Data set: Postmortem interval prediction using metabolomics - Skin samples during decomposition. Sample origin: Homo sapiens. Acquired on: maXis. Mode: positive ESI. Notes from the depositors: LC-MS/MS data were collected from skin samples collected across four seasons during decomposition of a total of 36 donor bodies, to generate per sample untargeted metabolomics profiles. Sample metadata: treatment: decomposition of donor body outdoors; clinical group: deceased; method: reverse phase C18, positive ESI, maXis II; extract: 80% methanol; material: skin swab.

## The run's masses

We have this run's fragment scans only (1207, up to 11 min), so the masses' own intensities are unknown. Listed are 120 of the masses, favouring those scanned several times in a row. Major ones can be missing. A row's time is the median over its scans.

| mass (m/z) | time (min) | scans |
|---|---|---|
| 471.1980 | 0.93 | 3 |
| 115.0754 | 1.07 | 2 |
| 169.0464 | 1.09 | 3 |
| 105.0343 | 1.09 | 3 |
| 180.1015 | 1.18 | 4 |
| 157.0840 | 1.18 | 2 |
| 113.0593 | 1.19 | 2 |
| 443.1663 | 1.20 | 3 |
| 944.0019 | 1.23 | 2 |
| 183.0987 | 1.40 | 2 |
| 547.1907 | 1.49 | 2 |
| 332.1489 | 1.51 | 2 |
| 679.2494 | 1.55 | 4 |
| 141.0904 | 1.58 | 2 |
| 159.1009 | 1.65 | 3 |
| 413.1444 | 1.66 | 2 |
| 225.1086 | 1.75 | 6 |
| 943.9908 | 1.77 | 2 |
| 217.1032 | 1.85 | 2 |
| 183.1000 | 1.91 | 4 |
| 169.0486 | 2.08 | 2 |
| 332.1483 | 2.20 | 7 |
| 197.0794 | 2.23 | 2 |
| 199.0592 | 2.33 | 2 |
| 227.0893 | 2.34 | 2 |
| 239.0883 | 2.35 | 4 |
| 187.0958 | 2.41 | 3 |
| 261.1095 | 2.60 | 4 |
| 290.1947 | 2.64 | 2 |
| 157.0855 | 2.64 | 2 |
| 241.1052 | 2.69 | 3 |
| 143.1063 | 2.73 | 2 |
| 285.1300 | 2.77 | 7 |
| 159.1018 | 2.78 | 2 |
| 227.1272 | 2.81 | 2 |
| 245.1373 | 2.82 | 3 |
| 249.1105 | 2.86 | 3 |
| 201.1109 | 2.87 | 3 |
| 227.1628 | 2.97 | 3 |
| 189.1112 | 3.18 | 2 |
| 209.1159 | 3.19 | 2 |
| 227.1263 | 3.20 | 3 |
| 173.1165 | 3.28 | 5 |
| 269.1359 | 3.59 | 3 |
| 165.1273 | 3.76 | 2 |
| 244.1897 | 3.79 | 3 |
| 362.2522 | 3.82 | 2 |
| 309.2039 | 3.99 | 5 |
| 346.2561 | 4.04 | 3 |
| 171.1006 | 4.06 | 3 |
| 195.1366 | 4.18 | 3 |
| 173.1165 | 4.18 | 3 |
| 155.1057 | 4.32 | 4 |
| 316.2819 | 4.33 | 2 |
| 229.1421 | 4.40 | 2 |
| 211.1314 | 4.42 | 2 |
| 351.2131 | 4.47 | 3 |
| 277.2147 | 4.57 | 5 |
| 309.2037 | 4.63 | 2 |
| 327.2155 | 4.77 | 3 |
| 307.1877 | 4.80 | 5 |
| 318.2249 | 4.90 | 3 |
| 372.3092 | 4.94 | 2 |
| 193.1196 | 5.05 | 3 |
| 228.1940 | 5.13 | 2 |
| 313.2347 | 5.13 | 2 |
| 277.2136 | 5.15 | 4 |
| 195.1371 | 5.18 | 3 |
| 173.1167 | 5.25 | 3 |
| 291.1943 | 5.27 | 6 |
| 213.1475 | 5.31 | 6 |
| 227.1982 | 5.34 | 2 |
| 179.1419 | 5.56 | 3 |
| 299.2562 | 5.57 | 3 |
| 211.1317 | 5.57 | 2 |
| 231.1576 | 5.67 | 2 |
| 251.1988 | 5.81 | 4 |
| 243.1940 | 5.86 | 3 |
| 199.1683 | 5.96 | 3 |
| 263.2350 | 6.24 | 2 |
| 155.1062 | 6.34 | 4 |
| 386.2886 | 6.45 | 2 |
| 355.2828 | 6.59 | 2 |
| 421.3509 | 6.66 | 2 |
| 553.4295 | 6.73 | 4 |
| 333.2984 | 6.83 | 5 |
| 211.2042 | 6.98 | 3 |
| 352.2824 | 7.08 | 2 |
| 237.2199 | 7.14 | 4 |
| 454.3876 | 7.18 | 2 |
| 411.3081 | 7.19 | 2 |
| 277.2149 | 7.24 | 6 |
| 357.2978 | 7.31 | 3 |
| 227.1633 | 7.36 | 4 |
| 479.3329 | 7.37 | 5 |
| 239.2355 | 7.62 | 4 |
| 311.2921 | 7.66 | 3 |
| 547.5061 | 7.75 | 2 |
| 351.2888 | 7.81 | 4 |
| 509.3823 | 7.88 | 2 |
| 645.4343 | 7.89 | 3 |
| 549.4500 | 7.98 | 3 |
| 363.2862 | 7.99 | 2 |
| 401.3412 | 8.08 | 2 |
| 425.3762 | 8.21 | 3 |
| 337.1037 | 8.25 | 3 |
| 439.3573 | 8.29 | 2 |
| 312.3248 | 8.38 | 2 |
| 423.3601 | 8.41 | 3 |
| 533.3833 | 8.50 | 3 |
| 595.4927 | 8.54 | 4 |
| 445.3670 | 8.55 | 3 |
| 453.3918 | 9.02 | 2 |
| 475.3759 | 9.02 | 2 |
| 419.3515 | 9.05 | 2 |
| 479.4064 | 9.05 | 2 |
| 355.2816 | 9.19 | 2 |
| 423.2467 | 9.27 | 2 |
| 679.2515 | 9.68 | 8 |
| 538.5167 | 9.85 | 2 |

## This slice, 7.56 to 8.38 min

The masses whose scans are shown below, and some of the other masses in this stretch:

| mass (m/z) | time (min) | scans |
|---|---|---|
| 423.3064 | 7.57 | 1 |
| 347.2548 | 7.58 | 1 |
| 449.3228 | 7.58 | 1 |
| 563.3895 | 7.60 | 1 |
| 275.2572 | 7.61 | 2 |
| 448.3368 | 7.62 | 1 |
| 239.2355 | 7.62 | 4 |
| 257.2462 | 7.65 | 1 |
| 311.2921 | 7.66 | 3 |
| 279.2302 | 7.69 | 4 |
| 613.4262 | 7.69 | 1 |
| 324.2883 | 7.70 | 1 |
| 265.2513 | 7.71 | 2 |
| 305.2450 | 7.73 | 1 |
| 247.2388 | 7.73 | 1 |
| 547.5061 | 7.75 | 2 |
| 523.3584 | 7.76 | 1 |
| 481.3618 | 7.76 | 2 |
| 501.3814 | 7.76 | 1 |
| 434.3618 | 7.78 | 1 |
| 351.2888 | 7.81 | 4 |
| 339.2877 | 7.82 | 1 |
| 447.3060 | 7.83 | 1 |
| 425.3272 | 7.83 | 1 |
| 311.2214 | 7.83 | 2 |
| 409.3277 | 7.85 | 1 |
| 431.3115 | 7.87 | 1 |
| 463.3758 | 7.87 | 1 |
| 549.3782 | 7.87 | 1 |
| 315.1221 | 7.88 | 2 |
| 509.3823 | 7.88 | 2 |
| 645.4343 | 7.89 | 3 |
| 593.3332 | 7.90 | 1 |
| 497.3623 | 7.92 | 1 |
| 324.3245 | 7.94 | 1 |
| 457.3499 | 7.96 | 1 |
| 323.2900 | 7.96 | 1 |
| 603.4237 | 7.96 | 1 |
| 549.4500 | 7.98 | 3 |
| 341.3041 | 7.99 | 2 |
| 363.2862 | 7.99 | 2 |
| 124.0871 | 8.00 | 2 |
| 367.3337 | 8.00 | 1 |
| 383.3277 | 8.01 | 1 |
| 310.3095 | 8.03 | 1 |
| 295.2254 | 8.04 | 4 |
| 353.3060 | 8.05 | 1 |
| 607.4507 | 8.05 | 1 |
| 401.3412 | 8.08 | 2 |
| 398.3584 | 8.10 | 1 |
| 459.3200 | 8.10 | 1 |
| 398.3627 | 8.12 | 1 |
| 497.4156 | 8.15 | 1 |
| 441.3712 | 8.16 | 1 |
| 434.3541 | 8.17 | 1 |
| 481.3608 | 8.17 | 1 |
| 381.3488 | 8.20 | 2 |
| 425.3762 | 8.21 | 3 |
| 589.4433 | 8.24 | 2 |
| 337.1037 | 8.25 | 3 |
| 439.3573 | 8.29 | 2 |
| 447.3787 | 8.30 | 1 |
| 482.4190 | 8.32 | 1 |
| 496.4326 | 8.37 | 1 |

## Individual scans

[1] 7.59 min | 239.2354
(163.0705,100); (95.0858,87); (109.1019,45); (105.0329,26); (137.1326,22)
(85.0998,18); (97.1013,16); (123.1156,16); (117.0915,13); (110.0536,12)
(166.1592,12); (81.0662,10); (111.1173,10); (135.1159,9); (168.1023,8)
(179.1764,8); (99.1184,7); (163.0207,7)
Composition C16H31O+; not identified further. Estimated probability 1.00.
Annotated peaks: 85.0998 = C6H13+; 95.0858 = C7H11+; 97.1013 = C7H13+; 99.1184 = C7H15+; 109.1019 = C8H13+; 111.1173 = C8H15+; 123.1156 = C9H15+; 137.1326 = C10H17+

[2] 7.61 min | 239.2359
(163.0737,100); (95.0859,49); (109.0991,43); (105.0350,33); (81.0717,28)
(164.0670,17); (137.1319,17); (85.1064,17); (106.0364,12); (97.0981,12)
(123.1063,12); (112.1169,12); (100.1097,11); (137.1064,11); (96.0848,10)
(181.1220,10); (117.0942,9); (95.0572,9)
Best ion formula, uncertain: C16H31O+. Some main peaks are unassigned, so the spectrum may be mixed.

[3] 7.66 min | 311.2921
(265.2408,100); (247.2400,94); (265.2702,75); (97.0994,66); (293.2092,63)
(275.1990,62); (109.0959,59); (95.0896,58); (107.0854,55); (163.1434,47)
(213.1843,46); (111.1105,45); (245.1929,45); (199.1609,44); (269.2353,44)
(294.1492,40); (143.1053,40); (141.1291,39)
No annotation.

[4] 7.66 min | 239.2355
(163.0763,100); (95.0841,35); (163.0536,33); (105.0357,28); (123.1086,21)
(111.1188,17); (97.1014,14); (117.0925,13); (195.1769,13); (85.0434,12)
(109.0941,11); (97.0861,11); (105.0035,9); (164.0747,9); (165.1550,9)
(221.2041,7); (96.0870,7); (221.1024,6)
Best ion formula, uncertain: C16H31O+. A better scan would help confirm this. Some main peaks are unassigned, so the spectrum may be mixed.

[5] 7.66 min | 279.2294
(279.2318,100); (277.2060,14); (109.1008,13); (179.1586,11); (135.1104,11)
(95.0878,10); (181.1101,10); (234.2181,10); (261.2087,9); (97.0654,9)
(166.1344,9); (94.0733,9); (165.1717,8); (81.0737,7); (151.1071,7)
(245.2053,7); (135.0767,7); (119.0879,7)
Best ion formula, uncertain: C18H31O2+. A better scan would help confirm this.

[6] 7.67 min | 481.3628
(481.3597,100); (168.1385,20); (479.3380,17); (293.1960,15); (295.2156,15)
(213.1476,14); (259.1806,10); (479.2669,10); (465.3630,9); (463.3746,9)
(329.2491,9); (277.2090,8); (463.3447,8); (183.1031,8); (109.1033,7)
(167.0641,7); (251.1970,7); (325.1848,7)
Best ion formula, uncertain: C30H50NaO3+. This ion alone may not settle the call.

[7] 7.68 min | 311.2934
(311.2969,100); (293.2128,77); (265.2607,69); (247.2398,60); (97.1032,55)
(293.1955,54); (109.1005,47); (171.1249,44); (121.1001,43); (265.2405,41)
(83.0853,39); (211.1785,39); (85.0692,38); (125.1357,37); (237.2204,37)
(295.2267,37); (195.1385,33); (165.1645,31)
Best ion formula, uncertain: C20H39O2+. Some main peaks are unassigned, so the spectrum may be mixed.

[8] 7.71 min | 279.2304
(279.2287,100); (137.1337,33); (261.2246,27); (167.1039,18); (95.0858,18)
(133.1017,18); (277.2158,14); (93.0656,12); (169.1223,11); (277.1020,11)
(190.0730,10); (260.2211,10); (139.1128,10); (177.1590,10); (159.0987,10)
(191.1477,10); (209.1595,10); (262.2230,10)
Best ion formula, uncertain: C18H31O2+.

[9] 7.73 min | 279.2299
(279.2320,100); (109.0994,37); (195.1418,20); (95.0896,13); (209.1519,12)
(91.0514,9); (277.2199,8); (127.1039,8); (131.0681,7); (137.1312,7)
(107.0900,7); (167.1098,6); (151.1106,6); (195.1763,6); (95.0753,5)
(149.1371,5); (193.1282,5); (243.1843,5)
Best ion formula, uncertain: C18H31O2+. A better scan would help confirm this.

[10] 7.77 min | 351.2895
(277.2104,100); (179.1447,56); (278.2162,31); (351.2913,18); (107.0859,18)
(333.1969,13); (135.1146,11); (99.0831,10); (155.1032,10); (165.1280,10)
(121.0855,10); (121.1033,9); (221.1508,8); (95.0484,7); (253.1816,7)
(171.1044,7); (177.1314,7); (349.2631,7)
Best ion formula, uncertain: C22H39O3+. Some main peaks are unassigned, so the spectrum may be mixed.

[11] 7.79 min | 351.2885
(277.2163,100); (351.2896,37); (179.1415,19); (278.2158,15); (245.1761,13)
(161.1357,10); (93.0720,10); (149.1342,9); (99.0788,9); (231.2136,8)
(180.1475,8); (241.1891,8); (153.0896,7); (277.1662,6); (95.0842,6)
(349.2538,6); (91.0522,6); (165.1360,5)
Best ion formula, uncertain: C22H39O3+. Estimated probability 0.81.
Annotated peaks: 95.0842 = C7H11+; 99.0788 = C6H11O+; 149.1342 = C11H17+; 153.0896 = C9H13O2+; 179.1415 = C12H19O+; 277.2163 = C18H29O2+ loss of C4H10O; 351.2896 = C22H39O3+ precursor

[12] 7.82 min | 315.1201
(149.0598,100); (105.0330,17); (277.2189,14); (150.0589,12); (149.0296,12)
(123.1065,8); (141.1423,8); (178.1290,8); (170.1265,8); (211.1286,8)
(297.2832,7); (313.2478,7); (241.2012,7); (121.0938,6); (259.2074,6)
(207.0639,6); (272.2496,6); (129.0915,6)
Tentatively Diethylene glycol dibenzoate, O=C(OCCOCCOC(=O)c1ccccc1)c1ccccc1 or a related isomer (C18H18O5, [M+H]+). Estimated probability 0.57.
Annotated peaks: 105.0330 = C7H5O+; 129.0915 = C7H13O2+; 149.0598 = C9H9O2+; 207.0639 = C11H11O4+
Structure candidates for C18H18O5 [M+H]+, most likely first: 0.43 Diethylene glycol dibenzoate, O=C(OCCOCCOC(=O)c1ccccc1)c1ccccc1; 0.57 not listed

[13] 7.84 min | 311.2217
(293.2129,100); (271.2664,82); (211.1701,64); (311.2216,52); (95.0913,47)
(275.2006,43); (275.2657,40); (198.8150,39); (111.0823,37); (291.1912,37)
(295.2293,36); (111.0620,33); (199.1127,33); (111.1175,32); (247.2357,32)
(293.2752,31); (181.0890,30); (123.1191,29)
Best ion formula, uncertain: C18H31O4+.

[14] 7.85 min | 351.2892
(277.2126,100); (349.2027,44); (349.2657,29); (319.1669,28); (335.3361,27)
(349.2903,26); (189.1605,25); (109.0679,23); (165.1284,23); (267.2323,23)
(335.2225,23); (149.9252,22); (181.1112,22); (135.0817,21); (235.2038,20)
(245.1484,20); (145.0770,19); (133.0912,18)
Best ion formula, uncertain: C22H39O3+. A better scan would help confirm this. Some main peaks are unassigned, so the spectrum may be mixed.

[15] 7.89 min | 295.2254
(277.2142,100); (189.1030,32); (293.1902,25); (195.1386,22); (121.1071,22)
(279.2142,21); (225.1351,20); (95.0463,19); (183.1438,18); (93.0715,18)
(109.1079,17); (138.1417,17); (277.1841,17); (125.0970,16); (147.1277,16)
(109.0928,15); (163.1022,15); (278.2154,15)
Precursor loses H2O to 277.2142. Fragments with one fitting formula: 93.0715 C7H9+.

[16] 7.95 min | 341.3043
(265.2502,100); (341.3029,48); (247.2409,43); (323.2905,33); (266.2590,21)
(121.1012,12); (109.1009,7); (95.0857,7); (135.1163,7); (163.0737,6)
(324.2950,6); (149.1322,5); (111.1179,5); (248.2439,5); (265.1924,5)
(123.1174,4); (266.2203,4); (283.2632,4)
Likely formula C21H40O3 ([M+H]+, ion C21H41O3+). Estimated probability 0.93. Class: Fatty Acyls.
Annotated peaks: 95.0857 = C7H11+; 109.1009 = C8H13+; 111.1179 = C8H15+; 121.1012 = C9H13+; 123.1174 = C9H15+; 135.1163 = C10H15+; 149.1322 = C11H17+; 247.2409 = C18H31+; 265.2502 = C18H33O+ loss of C3H8O2; 341.3029 = C21H41O3+ precursor

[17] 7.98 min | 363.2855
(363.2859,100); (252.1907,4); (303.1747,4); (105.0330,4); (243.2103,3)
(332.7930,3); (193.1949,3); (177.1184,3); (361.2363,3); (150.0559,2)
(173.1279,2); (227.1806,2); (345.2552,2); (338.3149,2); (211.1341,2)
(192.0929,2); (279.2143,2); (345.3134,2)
Comes out with scan 16, and the two masses fit one molecule, C21H40O3, as [M+H]+ there and [M+Na]+ here. The ion is then C21H40NaO3+.

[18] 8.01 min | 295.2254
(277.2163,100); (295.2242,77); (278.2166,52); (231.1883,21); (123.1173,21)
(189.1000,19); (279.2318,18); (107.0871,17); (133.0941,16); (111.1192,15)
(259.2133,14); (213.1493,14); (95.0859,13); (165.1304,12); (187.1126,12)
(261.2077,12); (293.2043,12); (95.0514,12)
Best ion formula, uncertain: C18H31O3+.

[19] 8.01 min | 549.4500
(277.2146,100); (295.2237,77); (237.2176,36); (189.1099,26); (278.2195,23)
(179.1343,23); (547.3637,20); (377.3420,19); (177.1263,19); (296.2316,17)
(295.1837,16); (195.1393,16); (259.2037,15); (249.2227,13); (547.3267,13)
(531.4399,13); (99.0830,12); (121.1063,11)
Precursor loses H2O to 531.4399.

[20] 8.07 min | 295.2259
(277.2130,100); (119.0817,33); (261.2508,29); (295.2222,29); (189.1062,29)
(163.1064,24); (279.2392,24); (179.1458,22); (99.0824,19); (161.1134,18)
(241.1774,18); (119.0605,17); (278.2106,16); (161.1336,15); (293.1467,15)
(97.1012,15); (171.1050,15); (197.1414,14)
Best ion formula, uncertain: C18H31O3+. Some main peaks are unassigned, so the spectrum may be mixed.

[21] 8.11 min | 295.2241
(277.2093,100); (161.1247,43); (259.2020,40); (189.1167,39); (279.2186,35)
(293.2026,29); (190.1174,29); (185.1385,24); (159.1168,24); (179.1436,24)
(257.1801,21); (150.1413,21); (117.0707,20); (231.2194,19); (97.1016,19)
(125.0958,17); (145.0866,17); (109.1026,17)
Composition C18H31O3+; not identified further. A better scan would help confirm this. Some main peaks are unassigned, so the spectrum may be mixed.

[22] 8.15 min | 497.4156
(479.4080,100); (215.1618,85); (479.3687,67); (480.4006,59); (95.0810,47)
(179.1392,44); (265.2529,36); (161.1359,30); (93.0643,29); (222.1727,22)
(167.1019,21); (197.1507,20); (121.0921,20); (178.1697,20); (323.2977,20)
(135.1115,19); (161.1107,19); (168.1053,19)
Precursor loses H2O to 479.4080. Fragments with one fitting formula: 135.1115 C5H15N2O2+.

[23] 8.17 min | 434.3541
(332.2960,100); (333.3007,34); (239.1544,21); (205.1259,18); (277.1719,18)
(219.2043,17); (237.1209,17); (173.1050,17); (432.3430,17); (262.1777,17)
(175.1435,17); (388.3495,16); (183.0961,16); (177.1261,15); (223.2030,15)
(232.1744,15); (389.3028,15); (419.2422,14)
Formula candidates: C22H48N3O5+, score 0.09. Precursor loses CH2O2 to 388.3495.

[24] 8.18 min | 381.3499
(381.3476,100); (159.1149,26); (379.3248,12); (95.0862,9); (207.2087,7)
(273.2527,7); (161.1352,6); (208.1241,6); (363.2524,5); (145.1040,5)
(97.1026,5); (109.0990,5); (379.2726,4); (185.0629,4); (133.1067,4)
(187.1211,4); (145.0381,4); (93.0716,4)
Best ion formula, uncertain: C28H45+. A better scan would help confirm this.

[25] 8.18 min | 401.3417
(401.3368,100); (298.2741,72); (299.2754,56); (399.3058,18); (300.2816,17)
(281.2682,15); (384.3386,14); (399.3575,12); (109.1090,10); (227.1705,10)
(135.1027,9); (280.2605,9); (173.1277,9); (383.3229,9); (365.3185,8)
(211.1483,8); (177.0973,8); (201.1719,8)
Composition C27H45O2+; not identified further. A better scan would help confirm this.

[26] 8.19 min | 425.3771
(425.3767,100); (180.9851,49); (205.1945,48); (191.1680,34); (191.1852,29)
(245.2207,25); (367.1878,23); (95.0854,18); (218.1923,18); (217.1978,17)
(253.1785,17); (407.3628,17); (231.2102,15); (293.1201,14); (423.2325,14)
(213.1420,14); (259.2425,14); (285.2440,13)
Best ion formula, uncertain: C30H49O+. Some main peaks are unassigned, so the spectrum may be mixed.

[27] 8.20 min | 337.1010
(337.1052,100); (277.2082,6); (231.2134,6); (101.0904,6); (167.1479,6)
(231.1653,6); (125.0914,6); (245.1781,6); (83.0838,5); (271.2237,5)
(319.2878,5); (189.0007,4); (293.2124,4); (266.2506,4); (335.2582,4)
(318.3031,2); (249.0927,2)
Best ion formula, uncertain: C18H18NaO5+. This ion alone may not settle the call.

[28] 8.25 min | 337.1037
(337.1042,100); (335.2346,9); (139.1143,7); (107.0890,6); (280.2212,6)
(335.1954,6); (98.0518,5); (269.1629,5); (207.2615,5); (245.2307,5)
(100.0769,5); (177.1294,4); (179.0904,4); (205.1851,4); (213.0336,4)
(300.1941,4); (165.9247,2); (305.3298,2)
Best ion formula, uncertain: C18H18NaO5+. This ion alone may not settle the call.

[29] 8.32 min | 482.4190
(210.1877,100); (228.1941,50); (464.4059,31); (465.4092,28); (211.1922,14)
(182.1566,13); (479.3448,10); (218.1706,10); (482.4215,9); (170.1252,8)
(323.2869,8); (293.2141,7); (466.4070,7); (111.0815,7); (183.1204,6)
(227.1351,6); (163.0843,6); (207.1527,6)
Formula candidates: C29H56NO4+, score 0.86. If right, neutral C29H55NO4, [M+H]+. If C29H56NO4+: peaks explained: 464.4059 C29H54NO3+, 228.1941 C13H26NO2+, 210.1877 C13H24NO+, 111.0815 C7H11O+.

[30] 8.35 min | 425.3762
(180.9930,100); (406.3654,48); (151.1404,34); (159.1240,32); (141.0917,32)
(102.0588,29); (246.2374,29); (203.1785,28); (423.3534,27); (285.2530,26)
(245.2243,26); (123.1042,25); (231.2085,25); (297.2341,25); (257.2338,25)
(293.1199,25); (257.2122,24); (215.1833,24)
Composition C30H49O+; not identified further. A better scan would help confirm this. Some main peaks are unassigned, so the spectrum may be mixed.

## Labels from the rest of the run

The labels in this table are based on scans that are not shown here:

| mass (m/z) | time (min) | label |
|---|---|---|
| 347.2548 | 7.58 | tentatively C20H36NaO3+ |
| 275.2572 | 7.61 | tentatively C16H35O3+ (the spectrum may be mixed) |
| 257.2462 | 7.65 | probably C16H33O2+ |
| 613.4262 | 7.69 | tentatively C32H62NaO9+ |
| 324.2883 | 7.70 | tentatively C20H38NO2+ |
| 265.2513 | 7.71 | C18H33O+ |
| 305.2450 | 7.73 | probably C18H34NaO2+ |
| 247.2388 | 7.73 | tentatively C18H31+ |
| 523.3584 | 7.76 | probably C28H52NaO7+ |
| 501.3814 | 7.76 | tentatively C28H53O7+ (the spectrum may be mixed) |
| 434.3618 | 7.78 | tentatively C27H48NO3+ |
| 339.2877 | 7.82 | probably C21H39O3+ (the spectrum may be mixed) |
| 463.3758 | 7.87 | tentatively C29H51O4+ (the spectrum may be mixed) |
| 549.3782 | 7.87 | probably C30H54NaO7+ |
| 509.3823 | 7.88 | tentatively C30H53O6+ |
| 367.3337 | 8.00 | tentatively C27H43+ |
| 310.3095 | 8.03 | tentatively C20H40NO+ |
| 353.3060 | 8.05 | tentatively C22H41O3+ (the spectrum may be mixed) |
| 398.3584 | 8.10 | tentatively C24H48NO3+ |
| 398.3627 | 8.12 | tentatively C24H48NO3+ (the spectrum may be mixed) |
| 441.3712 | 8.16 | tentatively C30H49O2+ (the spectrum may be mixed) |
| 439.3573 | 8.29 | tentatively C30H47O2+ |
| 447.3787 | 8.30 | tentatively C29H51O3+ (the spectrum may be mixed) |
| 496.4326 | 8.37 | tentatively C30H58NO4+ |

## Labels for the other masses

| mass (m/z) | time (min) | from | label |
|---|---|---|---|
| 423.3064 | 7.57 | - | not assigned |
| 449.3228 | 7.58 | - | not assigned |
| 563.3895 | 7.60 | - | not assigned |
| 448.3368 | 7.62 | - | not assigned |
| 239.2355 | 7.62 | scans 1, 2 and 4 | C16H31O+ |
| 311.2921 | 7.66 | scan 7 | tentatively C20H39O2+ (the spectrum may be mixed) |
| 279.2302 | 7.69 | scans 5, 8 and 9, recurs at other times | tentatively C18H31O2+ (perhaps background, or a peak's tail) |
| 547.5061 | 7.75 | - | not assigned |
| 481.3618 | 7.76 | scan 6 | tentatively C30H50NaO3+ |
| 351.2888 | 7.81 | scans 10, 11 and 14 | tentatively C22H39O3+ (the spectrum may be mixed) |
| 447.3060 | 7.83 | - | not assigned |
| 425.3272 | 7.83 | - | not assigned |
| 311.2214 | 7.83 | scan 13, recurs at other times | tentatively C18H31O4+ (perhaps background, or a peak's tail) |
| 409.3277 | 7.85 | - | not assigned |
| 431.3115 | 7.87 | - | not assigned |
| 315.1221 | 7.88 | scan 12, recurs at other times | tentatively Diethylene glycol dibenzoate or an isomer, C18H18O5 [M+H]+, usually a lab contaminant (perhaps background, or a peak's tail) |
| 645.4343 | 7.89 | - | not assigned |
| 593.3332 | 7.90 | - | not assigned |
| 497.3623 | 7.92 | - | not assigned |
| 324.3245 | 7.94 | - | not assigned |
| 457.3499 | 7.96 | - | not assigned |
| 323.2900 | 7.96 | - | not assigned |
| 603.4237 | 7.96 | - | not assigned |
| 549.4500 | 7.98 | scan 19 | not assigned |
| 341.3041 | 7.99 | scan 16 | probably C21H40O3 [M+H]+ |
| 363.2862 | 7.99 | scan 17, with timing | probably [M+Na]+ of the molecule that gives 341.3041 (C21H40O3) |
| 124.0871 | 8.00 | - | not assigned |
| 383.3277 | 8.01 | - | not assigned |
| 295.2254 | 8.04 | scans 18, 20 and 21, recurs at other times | tentatively C18H31O3+ (perhaps background, or a peak's tail) |
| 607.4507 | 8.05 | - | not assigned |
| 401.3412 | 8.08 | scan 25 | probably C27H45O2+ |
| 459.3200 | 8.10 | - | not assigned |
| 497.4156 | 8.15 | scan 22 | not assigned |
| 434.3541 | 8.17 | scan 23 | not assigned |
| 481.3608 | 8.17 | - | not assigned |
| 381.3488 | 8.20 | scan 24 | tentatively C28H45+ |
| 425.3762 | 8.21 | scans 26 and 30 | tentatively C30H49O+ (the spectrum may be mixed) |
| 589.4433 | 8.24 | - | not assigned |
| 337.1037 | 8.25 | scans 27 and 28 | tentatively C18H18NaO5+ |
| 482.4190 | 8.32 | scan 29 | not assigned |

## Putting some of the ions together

- At 7.99 min, 2 masses probably come from one molecule, C21H40O3: 341.3041 [M+H]+ and 363.2862 [M+Na]+.